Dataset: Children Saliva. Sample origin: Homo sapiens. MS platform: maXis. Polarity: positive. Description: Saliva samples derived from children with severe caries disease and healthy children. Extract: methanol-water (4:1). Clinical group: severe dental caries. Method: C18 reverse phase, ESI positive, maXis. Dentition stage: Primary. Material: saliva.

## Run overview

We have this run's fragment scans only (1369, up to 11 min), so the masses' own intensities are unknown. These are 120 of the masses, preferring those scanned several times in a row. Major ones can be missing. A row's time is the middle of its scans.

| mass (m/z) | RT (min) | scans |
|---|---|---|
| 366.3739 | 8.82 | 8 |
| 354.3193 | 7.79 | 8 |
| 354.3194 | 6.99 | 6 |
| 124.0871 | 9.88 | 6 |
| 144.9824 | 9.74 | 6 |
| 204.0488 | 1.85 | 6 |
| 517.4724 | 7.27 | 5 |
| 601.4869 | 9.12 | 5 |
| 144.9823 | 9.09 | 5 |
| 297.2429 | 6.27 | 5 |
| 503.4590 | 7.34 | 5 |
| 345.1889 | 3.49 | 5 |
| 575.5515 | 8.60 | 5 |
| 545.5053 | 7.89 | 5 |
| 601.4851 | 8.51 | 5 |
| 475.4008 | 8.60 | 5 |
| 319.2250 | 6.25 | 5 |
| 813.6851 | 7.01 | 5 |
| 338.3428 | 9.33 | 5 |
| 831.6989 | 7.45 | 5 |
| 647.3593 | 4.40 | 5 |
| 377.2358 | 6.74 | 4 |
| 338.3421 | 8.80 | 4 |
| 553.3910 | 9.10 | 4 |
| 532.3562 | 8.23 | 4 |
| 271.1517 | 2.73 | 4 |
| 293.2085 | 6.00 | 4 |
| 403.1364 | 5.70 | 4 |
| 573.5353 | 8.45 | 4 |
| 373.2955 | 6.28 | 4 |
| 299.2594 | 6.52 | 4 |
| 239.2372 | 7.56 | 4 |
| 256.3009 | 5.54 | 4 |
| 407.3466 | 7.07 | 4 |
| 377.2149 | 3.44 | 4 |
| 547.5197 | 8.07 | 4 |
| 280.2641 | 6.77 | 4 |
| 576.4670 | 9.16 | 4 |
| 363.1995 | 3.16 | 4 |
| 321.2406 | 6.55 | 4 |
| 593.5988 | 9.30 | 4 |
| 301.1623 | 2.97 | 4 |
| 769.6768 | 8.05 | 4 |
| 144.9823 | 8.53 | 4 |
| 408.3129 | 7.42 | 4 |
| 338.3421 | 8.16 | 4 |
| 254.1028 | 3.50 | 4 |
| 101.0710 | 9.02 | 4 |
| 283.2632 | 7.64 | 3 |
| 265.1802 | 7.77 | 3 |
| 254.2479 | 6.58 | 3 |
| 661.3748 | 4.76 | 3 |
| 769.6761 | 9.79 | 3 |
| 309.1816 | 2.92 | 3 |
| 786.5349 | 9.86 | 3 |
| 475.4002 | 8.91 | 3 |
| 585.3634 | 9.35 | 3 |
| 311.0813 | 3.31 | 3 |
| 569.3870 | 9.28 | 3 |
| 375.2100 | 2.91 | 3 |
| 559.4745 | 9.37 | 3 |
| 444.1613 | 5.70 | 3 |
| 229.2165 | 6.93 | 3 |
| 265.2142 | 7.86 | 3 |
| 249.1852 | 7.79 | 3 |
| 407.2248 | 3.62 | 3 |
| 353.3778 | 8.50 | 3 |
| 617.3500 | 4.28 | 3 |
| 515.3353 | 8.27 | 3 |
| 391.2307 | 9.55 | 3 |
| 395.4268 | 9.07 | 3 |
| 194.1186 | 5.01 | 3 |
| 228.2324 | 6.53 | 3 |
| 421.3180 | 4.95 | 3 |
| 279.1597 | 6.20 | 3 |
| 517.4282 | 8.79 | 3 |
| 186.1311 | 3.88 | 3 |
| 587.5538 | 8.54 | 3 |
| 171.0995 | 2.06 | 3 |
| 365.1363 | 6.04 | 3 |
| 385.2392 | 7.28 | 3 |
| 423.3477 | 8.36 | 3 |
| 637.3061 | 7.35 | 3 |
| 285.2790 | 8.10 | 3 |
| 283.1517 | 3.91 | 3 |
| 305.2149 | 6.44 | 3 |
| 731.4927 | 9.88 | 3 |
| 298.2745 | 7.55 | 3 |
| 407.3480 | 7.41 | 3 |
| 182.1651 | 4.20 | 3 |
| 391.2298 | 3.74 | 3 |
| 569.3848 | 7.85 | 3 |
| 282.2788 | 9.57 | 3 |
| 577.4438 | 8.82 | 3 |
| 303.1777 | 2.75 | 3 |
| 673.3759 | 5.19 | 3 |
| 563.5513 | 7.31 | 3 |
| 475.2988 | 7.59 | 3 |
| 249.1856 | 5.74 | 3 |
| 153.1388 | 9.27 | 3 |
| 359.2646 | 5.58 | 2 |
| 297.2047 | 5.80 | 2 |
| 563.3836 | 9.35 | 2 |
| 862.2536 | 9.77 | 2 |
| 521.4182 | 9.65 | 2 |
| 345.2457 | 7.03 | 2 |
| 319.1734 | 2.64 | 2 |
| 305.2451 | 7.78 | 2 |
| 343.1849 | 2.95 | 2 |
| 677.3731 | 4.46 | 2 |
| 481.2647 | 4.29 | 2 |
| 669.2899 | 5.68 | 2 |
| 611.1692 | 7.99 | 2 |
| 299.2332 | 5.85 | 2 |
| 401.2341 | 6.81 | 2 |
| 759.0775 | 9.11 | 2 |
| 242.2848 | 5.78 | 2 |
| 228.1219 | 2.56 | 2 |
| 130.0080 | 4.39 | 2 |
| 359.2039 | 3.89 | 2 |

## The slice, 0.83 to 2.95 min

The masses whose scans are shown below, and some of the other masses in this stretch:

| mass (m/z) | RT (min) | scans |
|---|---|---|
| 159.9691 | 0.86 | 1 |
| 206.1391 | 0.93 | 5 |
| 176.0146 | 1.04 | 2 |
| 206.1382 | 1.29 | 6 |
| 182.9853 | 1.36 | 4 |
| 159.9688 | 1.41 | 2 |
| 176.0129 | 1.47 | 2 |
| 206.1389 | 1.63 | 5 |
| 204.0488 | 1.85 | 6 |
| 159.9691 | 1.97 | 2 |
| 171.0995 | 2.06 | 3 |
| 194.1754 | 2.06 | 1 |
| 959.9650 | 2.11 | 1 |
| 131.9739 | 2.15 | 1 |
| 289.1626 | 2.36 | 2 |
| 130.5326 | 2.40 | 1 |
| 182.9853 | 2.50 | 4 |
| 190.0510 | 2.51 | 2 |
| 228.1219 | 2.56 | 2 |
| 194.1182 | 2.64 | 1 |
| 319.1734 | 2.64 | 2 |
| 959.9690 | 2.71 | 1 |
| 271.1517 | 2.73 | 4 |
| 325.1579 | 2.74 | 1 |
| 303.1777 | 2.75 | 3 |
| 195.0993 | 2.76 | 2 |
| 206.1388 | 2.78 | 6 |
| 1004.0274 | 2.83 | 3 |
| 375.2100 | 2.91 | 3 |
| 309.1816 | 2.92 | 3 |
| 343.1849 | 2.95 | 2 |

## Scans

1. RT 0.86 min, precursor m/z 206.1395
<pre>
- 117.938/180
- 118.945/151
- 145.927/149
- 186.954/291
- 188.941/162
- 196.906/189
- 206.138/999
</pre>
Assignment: Best ion formula, uncertain: C9H20NO4+. This scan alone may not settle the call. Much of the strong signal is not assigned to this ion.

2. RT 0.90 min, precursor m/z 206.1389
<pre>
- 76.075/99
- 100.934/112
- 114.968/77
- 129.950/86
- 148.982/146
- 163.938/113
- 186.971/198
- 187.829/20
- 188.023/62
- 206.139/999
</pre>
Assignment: Best ion formula, uncertain: C9H20NO4+.

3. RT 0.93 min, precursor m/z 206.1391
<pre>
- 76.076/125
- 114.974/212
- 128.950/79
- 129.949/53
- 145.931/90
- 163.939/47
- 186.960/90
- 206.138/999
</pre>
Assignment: Composition C9H20NO4+; not identified further. This scan alone may not settle the call.

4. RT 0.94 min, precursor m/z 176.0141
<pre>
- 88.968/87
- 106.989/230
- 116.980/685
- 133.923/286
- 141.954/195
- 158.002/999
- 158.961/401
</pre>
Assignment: Reads as inorganic or metal-containing ion. Estimated probability 0.80.

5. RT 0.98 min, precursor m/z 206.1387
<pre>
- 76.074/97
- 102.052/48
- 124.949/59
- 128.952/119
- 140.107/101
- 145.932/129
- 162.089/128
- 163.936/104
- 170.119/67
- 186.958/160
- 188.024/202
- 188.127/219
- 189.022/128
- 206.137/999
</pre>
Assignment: Likely formula C9H19NO4 ([M+H]+, ion C9H20NO4+).

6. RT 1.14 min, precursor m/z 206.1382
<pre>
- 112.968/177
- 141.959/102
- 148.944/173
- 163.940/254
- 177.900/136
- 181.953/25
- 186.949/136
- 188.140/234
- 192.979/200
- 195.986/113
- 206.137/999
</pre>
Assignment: Composition C9H20NO4+; not identified further. This scan alone may not settle the call. Much of the strong signal is not assigned to this ion.

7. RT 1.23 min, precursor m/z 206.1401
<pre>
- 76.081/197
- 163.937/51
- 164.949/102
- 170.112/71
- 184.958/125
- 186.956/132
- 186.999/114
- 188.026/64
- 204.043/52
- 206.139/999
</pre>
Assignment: Best ion formula, uncertain: C9H20NO4+. This scan alone may not settle the call.

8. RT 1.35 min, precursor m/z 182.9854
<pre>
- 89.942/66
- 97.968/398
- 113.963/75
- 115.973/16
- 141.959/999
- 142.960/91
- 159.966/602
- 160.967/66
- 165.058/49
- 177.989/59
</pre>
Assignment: Reads as inorganic or metal-containing ion. Estimated probability 0.80.

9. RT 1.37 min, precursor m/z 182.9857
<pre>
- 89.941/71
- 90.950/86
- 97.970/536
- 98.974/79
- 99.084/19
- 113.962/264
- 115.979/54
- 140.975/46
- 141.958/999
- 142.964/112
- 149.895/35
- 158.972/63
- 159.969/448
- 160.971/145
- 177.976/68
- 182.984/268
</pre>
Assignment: Reads as inorganic or metal-containing ion. Estimated probability 0.80.

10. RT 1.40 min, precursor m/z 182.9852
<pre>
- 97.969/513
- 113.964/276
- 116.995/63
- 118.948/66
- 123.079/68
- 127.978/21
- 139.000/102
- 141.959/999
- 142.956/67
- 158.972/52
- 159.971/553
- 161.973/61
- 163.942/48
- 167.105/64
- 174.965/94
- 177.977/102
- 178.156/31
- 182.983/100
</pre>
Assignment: Reads as inorganic or metal-containing ion. Estimated probability 0.80.

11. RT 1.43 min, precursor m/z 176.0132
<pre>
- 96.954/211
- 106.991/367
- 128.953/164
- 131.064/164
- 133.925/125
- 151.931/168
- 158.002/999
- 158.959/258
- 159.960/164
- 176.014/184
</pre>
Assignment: Probably not a sample metabolite as such: iron adduct ion, FeC5H12O3+. This scan alone may not settle the call. Estimated probability 0.72.

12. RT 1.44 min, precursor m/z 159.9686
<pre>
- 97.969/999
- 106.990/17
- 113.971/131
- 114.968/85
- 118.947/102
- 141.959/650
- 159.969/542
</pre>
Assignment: Reads as inorganic or metal-containing ion. Estimated probability 0.80.

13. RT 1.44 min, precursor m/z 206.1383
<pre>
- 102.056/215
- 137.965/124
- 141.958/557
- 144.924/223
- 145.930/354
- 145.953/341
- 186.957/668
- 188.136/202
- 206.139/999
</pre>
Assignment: Best ion formula, uncertain: C9H20NO4+. This scan alone may not settle the call. Much of the strong signal is not assigned to this ion.

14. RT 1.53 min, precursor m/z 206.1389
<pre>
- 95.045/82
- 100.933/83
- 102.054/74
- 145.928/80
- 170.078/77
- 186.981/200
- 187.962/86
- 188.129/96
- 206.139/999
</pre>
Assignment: Best ion formula, uncertain: C9H20NO4+.

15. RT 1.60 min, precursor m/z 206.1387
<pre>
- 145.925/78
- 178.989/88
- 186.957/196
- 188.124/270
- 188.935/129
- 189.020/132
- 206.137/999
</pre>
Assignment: Best ion formula, uncertain: C9H20NO4+.

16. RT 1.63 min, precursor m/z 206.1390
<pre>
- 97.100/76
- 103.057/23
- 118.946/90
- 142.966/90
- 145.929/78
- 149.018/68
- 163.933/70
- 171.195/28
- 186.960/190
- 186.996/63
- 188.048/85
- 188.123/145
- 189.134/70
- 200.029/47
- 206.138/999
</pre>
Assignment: Best ion formula, uncertain: C9H20NO4+. This scan alone may not settle the call.

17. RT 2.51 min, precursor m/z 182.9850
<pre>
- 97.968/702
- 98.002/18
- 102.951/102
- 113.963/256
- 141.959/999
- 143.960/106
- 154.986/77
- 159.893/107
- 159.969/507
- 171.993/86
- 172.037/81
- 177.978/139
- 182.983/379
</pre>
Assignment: Reads as inorganic or metal-containing ion. Estimated probability 0.80.

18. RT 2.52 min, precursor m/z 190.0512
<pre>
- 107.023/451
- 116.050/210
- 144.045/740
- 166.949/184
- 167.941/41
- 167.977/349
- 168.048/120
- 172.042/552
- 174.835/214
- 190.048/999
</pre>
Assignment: [M+H]+ of C10H7NO3; best candidate, uncertain: Kynurenic acid, O=C(O)c1cc(=O)c2ccccc2[nH]1.

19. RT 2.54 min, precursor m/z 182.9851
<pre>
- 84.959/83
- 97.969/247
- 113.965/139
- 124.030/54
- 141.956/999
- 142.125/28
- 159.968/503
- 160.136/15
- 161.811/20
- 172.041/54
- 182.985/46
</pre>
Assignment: Reads as inorganic or metal-containing ion. Estimated probability 0.80.

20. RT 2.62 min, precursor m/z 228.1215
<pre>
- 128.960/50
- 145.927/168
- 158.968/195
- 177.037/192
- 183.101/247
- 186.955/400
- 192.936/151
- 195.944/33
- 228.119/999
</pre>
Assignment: Composition C9H19NNaO4+; not identified further. Another ion of the same compound would help confirm this.

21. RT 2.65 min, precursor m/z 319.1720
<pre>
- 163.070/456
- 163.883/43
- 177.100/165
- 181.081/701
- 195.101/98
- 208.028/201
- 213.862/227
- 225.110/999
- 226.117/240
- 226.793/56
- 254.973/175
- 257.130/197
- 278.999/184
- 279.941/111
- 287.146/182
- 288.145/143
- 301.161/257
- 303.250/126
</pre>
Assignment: Best ion formula, uncertain: C11H23N6O5+. Estimated probability 0.55.
Candidates for C11H22N6O5 [M+H]+, with the chance of each:
- COCN(CO)c1nc(NCO)nc(N(COC)COC)n1 17%
- COCNc1nc(N(CO)COC)nc(N(CO)COC)n1 8%
- not listed 75%
Assigned peaks:
- 301.161 C11H21N6O4+
- 287.146 C10H19N6O4+
- 226.117 C8H14N6O2+•
- 225.110 C8H13N6O2+
- 181.081 C5H13N2O5+
- 163.070 C5H11N2O4+

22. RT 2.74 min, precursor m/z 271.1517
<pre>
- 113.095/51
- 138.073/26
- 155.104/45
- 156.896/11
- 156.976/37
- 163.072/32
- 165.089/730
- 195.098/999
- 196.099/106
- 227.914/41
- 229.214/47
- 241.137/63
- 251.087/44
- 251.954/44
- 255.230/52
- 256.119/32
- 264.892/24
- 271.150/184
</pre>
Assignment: Best ion formula, uncertain: C10H19N6O3+. Another ion of the same compound would help confirm this. Estimated probability 0.85.
Assigned peaks:
- 271.150 precursor
- 195.098 C7H11N6O+
- 165.089 C6H9N6+

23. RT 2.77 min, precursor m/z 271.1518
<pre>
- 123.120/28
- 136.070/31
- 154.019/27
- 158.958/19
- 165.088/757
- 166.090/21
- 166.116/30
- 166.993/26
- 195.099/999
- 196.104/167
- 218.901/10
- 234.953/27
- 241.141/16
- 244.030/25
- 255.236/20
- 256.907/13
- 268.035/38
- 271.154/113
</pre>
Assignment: Best ion formula, uncertain: C10H19N6O3+. Another ion of the same compound would help confirm this. Estimated probability 0.75.
Assigned peaks:
- 271.154 precursor
- 195.099 C7H11N6O+
- 165.088 C6H9N6+

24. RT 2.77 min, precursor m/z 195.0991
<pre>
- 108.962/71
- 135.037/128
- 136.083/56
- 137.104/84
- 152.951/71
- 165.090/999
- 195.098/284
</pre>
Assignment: Best ion formula, uncertain: C9H16NaO3+. This scan alone may not settle the call.

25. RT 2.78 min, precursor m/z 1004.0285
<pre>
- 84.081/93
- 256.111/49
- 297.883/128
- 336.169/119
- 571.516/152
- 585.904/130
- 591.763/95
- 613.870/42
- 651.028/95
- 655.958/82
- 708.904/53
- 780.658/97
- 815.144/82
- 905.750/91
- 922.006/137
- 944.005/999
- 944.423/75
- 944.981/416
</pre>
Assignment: Mass differences fit C2H4O2 to 944.005. Small ions: 84.081 C5H10N+.

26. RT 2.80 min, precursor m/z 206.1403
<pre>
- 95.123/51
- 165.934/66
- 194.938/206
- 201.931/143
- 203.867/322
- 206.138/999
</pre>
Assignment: Best ion formula, uncertain: C9H20NO4+. This scan alone may not settle the call.

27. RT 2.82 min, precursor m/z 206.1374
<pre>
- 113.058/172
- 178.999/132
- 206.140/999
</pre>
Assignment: Best ion formula, uncertain: C9H20NO4+. This scan alone may not settle the call.

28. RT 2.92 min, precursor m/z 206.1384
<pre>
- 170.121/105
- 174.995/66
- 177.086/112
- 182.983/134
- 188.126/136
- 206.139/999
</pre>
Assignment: Best ion formula, uncertain: C9H20NO4+.

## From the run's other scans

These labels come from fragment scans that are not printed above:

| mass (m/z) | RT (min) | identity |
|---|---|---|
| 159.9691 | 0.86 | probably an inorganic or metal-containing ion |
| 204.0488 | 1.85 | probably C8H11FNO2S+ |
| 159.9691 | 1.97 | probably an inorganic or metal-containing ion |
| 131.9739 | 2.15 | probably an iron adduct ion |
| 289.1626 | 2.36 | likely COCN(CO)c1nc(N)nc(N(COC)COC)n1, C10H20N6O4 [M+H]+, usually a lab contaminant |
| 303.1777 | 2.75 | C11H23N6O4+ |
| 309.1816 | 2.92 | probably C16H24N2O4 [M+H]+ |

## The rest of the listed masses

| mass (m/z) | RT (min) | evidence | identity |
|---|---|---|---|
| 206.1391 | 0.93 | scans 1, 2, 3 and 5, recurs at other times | probably C9H19NO4 [M+H]+ (perhaps background, or a peak's tail) |
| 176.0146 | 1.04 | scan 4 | probably an inorganic or metal-containing ion |
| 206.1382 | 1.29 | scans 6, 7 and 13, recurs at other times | probably C9H20NO4+ (the spectrum may be mixed) (perhaps background, or a peak's tail) |
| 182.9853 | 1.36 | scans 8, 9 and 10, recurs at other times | probably an inorganic or metal-containing ion (perhaps background, or a peak's tail) |
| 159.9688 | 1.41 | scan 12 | probably an inorganic or metal-containing ion |
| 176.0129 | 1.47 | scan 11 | probably an iron adduct ion |
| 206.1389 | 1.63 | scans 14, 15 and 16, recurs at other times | tentatively C9H20NO4+ (perhaps background, or a peak's tail) |
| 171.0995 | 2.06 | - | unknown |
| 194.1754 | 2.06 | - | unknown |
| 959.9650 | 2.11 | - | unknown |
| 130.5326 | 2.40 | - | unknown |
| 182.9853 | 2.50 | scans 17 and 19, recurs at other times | probably an inorganic or metal-containing ion (perhaps background, or a peak's tail) |
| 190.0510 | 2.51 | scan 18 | tentatively Kynurenic acid, C10H7NO3 [M+H]+ |
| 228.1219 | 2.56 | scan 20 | probably C9H19NNaO4+ |
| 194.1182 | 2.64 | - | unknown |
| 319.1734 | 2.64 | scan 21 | tentatively C11H23N6O5+ |
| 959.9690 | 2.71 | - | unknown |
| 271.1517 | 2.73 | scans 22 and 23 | tentatively C10H19N6O3+ |
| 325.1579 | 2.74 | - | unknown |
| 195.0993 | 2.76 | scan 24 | tentatively C9H16NaO3+ |
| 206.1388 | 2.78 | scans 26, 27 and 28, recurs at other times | tentatively C9H20NO4+ (perhaps background, or a peak's tail) |
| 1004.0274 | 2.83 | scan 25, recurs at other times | unknown (perhaps background, or a peak's tail) |
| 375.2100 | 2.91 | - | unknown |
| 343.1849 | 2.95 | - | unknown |